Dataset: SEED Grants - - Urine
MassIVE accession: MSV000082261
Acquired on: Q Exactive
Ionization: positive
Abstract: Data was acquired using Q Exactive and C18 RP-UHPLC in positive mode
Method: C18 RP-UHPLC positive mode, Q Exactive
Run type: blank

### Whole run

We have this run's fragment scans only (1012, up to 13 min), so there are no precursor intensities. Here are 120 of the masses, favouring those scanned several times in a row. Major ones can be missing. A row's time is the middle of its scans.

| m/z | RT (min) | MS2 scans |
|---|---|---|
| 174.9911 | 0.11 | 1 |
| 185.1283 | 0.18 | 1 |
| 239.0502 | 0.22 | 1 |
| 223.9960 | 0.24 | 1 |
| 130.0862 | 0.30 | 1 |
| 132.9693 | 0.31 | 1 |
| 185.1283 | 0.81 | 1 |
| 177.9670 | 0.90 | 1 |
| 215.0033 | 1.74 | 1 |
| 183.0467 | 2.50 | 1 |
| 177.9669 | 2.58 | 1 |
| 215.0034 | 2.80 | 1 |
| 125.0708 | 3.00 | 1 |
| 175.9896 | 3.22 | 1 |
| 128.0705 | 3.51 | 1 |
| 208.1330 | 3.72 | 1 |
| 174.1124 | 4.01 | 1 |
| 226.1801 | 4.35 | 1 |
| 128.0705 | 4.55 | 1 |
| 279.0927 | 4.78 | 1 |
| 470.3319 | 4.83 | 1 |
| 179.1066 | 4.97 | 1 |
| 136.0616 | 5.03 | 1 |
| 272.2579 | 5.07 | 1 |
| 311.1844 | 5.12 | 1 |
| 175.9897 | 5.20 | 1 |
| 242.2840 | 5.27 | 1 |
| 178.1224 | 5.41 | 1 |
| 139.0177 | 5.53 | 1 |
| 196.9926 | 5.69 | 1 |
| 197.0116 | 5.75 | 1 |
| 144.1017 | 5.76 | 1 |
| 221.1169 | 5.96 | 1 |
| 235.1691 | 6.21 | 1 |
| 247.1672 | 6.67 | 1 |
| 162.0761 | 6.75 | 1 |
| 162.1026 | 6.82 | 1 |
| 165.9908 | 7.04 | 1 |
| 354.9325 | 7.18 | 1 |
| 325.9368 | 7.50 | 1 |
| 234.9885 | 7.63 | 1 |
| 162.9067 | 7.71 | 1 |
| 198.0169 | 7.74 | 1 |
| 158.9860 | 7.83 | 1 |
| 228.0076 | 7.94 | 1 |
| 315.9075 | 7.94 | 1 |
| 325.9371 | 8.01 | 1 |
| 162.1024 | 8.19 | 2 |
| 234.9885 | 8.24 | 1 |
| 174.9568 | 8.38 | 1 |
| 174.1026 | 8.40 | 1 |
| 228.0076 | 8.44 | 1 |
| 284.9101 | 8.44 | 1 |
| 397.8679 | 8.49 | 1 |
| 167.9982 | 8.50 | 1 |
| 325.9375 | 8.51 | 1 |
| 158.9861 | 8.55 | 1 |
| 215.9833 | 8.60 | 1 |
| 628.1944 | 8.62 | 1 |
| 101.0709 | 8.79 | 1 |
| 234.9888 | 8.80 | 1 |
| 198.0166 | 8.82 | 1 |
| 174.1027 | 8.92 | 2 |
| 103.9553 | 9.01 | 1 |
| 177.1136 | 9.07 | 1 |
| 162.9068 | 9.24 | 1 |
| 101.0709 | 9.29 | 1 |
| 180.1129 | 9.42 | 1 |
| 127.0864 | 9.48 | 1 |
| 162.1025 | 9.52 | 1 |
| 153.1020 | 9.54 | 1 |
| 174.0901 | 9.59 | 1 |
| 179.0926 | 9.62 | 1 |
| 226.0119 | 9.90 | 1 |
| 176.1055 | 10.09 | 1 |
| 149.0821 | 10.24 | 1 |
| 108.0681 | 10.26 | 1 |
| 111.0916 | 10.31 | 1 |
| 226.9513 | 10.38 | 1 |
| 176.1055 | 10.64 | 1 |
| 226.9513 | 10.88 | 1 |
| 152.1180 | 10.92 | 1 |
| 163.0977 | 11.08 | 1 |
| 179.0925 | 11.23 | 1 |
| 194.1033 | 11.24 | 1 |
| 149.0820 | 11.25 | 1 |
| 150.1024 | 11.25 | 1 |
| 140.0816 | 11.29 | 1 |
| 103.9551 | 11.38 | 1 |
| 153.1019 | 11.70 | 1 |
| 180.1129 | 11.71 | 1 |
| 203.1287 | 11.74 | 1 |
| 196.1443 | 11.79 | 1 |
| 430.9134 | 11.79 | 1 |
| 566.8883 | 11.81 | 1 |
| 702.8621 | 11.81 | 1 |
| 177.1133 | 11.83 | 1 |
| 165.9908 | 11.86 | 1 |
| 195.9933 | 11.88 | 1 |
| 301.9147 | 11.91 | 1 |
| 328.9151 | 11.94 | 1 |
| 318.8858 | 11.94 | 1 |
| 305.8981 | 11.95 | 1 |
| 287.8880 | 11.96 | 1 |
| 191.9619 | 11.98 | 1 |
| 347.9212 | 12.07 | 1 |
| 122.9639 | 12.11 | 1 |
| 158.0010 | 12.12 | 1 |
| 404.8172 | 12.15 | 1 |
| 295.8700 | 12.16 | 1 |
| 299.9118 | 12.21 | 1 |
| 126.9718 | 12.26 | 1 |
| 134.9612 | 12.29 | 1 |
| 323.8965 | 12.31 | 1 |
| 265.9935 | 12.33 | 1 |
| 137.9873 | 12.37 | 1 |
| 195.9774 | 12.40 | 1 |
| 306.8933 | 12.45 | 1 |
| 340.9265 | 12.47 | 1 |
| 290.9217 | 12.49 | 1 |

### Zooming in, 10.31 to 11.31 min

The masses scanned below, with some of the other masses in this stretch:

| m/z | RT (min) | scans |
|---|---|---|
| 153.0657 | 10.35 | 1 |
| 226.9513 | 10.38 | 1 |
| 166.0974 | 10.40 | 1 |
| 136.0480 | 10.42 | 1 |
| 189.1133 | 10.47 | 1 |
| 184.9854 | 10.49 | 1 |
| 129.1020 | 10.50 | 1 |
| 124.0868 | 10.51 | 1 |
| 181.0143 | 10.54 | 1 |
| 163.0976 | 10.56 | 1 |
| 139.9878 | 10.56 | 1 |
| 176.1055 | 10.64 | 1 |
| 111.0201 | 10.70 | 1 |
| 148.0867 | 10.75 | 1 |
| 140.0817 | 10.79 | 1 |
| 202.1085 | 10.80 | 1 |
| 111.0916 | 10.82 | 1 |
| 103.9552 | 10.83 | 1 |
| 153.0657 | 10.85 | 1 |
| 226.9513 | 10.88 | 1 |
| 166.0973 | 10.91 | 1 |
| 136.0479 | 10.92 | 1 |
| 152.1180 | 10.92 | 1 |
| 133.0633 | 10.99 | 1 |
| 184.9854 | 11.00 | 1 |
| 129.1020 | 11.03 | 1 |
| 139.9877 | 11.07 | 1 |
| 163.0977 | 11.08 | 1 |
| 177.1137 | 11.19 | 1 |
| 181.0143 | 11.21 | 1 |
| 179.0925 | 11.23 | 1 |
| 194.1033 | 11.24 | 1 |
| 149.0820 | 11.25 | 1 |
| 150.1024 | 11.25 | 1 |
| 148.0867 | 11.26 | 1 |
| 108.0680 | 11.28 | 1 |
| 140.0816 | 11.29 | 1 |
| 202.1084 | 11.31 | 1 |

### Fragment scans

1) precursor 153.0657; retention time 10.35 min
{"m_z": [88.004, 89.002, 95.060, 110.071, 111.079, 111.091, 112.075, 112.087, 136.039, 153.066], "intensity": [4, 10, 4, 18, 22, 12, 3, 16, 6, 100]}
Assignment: Ion formula C7H9N2O2+; adduct and structure open. This scan alone may not settle the call.

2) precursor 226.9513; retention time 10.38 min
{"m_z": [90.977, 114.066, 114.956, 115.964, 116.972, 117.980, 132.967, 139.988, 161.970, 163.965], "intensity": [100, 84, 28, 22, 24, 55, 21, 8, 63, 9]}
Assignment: Likely salt cluster ion. (p = 0.80)

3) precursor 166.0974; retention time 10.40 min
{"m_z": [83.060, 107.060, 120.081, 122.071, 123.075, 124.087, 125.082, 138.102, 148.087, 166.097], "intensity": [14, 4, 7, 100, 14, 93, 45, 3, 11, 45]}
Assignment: Ion C8H12N3O+, likely [M+H]+ of C8H11N3O; structure open. (p = 0.89).
Peak assignments:
  83.060 C4H7N2+
  122.071 C6H8N3+
  124.087 C6H10N3+
  148.087 C8H10N3+
  166.097 precursor
Structure candidates for C8H11N3O [M+H]+, most likely first:
  N-[(2-methylpyrimidin-4-yl)methyl]acetamide, CC(=O)NCc1ccnc(C)n1: 0.05
  CC(=O)Cc1cnc(C)nc1N (in silico): 0.05
  Cc1ncc(CCC=O)c(N)n1 (in silico): 0.03
  something else: 0.87

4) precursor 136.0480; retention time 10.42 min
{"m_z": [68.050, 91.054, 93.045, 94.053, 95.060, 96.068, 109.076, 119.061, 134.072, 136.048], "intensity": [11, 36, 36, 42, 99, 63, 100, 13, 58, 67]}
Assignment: By mass alone: 68.050 C4H6N+.

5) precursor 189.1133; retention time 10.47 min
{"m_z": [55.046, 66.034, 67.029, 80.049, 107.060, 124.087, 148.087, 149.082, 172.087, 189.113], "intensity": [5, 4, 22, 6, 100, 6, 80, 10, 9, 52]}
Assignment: Ion formula C10H13N4+; adduct and structure open. (p = 0.97).
Peak assignments:
  66.034 C4H4N+
  67.029 C3H3N2+
  80.049 C5H6N+
  107.060 C6H7N2+
  124.087 C6H10N3+
  148.087 C8H10N3+
  149.082 C7H9N4+
  172.087 C10H10N3+
  189.113 precursor

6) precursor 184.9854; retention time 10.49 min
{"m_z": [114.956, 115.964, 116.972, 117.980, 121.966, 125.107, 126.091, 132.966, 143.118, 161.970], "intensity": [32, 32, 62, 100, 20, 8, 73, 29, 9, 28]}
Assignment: Likely inorganic or metal-containing ion. (p = 0.80)

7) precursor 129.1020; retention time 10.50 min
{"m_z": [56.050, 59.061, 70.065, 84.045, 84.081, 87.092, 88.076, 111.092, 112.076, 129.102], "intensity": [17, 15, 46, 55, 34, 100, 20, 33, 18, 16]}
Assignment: Ion C6H13N2O+, likely [M+H]+ of C6H12N2O; structure open. (p = 0.90).
Peak assignments:
  56.050 C3H6N+
  59.061 C2H7N2+
  70.065 C4H8N+
  84.045 C4H6NO+
  84.081 C5H10N+
  87.092 C4H11N2+
  88.076 C4H10NO+
  111.092 C6H11N2+
  112.076 C6H10NO+
  129.102 precursor

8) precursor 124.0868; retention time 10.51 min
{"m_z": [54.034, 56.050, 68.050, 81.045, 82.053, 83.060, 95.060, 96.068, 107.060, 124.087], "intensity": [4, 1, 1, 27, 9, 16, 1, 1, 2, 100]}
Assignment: Ion formula C6H10N3+; adduct and structure open. (p = 1.00).
Peak assignments:
  54.034 C3H4N+
  56.050 C3H6N+
  68.050 C4H6N+
  81.045 C4H5N2+
  83.060 C4H7N2+
  95.060 C5H7N2+
  107.060 C6H7N2+
  124.087 precursor

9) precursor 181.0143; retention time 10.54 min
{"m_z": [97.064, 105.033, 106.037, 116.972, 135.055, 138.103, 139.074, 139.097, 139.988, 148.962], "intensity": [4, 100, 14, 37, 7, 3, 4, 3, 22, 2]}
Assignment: Likely inorganic or metal-containing ion. (p = 0.80)

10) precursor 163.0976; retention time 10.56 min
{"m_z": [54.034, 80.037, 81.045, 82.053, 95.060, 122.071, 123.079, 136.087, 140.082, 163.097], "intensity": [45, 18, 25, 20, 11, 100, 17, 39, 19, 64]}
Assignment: Ion formula C8H11N4+; adduct and structure open. (p = 1.00).
Peak assignments:
  54.034 C3H4N+
  80.037 C4H4N2+•
  81.045 C4H5N2+
  95.060 C5H7N2+
  122.071 C6H8N3+
  123.079 C6H9N3+•
  136.087 C7H10N3+
  163.097 precursor

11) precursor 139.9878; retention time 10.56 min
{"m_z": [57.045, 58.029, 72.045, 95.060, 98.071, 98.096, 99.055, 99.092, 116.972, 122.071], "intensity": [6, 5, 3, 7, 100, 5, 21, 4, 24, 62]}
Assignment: Not annotated.

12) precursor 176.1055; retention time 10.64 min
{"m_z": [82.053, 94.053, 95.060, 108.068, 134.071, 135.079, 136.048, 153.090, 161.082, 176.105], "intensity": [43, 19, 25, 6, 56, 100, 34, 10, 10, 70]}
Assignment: By mass alone: 134.071 C7H8N3+.

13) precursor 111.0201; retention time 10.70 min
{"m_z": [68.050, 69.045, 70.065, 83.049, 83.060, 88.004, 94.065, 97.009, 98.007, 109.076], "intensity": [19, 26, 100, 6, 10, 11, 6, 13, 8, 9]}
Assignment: Not annotated.

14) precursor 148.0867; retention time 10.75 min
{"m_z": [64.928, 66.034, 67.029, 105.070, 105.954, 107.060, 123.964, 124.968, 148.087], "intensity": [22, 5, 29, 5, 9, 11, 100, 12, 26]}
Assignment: Tentative composition C8H10N3+. Some main peaks are unassigned, so the spectrum may be mixed.

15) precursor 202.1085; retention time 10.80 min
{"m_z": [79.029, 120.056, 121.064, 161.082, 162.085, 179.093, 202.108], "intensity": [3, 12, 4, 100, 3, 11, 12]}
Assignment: Ion formula C10H12N5+; adduct and structure open. (p = 0.99).
Peak assignments:
  120.056 C6H6N3+
  161.082 C8H9N4+
  202.108 precursor

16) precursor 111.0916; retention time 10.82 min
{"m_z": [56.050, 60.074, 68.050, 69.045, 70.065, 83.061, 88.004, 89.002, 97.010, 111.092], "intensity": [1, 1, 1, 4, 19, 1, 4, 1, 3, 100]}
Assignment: Ion formula C6H11N2+; adduct and structure open. (p = 1.00).
Peak assignments:
  68.050 C4H6N+
  69.045 C3H5N2+
  70.065 C4H8N+
  83.061 C4H7N2+
  111.092 precursor

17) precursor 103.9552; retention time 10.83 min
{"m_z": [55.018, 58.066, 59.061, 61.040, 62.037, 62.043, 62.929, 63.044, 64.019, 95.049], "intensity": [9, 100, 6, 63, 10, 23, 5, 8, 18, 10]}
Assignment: Not annotated.

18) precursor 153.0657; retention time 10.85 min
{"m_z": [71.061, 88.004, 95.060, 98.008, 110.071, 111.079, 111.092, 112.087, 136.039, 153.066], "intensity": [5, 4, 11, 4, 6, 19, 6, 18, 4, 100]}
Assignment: Ion formula C7H9N2O2+; adduct and structure open. This scan alone may not settle the call.

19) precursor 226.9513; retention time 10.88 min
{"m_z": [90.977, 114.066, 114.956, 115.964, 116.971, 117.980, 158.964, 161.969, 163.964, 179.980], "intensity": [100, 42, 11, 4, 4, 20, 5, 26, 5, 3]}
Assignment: Likely salt cluster ion. (p = 0.80)

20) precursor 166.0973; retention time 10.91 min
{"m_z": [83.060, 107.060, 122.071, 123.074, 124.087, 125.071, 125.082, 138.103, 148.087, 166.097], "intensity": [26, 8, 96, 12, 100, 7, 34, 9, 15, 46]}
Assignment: Ion C8H12N3O+, likely [M+H]+ of C8H11N3O; structure open. (p = 0.89).
Peak assignments:
  83.060 C4H7N2+
  107.060 C6H7N2+
  122.071 C6H8N3+
  124.087 C6H10N3+
  125.071 C6H9N2O+
  138.103 C7H12N3+
  148.087 C8H10N3+
  166.097 precursor
Structure candidates for C8H11N3O [M+H]+, most likely first:
  N-[(2-methylpyrimidin-4-yl)methyl]acetamide, CC(=O)NCc1ccnc(C)n1: 0.05
  CC(=O)Cc1cnc(C)nc1N (in silico): 0.05
  Cc1ncc(CCC=O)c(N)n1 (in silico): 0.03
  something else: 0.87

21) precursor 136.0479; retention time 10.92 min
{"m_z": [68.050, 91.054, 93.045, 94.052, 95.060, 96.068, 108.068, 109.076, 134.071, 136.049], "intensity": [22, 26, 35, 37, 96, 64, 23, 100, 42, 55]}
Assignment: By mass alone: 68.050 C4H6N+.

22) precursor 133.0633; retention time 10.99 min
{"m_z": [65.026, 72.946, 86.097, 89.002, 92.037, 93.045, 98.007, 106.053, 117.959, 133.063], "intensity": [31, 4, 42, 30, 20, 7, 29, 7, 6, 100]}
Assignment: Losses from the precursor: HCN to 106.053. By mass alone: 93.045 C5H5N2+.

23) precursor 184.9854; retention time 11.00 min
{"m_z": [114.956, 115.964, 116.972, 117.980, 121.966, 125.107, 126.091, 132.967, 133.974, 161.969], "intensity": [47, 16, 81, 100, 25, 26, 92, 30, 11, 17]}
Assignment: Likely inorganic or metal-containing ion. (p = 0.80)

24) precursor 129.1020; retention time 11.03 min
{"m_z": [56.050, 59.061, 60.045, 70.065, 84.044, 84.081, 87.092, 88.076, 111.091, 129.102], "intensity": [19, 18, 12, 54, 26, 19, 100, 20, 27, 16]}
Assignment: Ion C6H13N2O+, likely [M+H]+ of C6H12N2O; structure open. (p = 0.90).
Peak assignments:
  56.050 C3H6N+
  59.061 C2H7N2+
  60.045 C2H6NO+
  70.065 C4H8N+
  84.044 C4H6NO+
  84.081 C5H10N+
  87.092 C4H11N2+
  88.076 C4H10NO+
  111.091 C6H11N2+
  129.102 precursor

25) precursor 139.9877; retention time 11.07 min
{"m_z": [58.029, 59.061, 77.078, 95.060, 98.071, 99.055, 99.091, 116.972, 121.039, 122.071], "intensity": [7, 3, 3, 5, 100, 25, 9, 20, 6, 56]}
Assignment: Unknown.

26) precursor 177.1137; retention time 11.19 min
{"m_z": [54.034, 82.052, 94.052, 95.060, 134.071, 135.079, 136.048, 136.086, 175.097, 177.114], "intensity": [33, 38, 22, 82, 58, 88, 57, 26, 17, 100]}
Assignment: Ion C9H13N4+, likely [M+H]+ of C9H12N4; structure open. (p = 0.90).
Peak assignments:
  54.034 C3H4N+
  94.052 C5H6N2+•
  95.060 C5H7N2+
  134.071 C7H8N3+
  135.079 C7H9N3+•
  177.114 precursor

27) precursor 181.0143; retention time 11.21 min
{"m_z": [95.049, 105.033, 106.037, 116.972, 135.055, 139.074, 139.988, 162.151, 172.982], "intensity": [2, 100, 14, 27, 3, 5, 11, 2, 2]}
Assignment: Likely inorganic or metal-containing ion. This scan alone may not settle the call. (p = 0.78)

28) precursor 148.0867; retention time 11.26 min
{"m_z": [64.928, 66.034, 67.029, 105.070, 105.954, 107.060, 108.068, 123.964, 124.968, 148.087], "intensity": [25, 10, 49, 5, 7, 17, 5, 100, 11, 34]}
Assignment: Tentative composition C8H10N3+. Some main peaks are unassigned, so the spectrum may be mixed.

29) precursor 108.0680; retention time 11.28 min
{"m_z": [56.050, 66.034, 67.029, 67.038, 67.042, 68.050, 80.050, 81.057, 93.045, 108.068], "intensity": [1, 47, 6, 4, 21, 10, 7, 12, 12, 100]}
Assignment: Losses from the precursor: HCN to 81.057. By mass alone: 93.045 C5H5N2+, 80.050 C5H6N+, 68.050 C4H6N+, 67.029 C3H3N2+, 66.034 C4H4N+.

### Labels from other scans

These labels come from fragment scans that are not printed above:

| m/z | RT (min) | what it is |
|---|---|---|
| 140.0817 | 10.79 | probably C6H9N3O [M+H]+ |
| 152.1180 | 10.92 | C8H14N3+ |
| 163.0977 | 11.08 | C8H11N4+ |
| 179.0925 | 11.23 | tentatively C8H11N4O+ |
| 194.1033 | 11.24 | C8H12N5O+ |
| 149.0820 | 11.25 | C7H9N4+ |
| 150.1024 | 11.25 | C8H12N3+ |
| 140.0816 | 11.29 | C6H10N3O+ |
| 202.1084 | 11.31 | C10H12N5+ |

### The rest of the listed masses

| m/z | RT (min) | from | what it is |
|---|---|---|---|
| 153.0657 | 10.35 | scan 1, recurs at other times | probably C7H9N2O2+ (perhaps background, or a peak's tail) |
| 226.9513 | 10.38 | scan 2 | probably a salt cluster ion |
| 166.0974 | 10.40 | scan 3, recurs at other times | probably C8H11N3O [M+H]+ (perhaps background, or a peak's tail) |
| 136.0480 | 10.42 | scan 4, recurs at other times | not assigned (perhaps background, or a peak's tail) |
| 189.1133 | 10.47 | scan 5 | C10H13N4+ |
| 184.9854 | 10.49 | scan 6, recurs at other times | probably an inorganic or metal-containing ion (perhaps background, or a peak's tail) |
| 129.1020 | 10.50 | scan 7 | probably C6H12N2O [M+H]+ |
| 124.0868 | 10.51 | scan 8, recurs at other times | C6H10N3+ (perhaps background, or a peak's tail) |
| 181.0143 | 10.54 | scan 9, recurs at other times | probably an inorganic or metal-containing ion (perhaps background, or a peak's tail) |
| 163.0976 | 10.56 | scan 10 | C8H11N4+ |
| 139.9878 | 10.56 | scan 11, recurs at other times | not assigned (perhaps background, or a peak's tail) |
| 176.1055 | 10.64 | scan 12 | not assigned |
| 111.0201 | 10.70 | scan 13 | not assigned |
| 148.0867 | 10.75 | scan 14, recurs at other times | tentatively C8H10N3+ (the spectrum may be mixed) (perhaps background, or a peak's tail) |
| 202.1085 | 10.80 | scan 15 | C10H12N5+ |
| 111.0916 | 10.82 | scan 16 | C6H11N2+ |
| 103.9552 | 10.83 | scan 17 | not assigned |
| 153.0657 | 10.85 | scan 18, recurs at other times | probably C7H9N2O2+ (perhaps background, or a peak's tail) |
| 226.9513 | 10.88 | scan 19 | probably a salt cluster ion |
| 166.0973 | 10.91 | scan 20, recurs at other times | probably C8H11N3O [M+H]+ (perhaps background, or a peak's tail) |
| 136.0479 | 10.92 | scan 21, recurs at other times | not assigned (perhaps background, or a peak's tail) |
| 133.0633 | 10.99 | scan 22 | not assigned |
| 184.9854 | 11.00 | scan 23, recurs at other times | probably an inorganic or metal-containing ion (perhaps background, or a peak's tail) |
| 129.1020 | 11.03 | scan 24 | probably C6H12N2O [M+H]+ |
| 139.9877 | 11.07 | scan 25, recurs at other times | not assigned (perhaps background, or a peak's tail) |
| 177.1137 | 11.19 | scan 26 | probably C9H12N4 [M+H]+ |
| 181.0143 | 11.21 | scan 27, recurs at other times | probably an inorganic or metal-containing ion (perhaps background, or a peak's tail) |
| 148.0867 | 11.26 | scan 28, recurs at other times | tentatively C8H10N3+ (the spectrum may be mixed) (perhaps background, or a peak's tail) |
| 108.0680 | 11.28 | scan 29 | not assigned |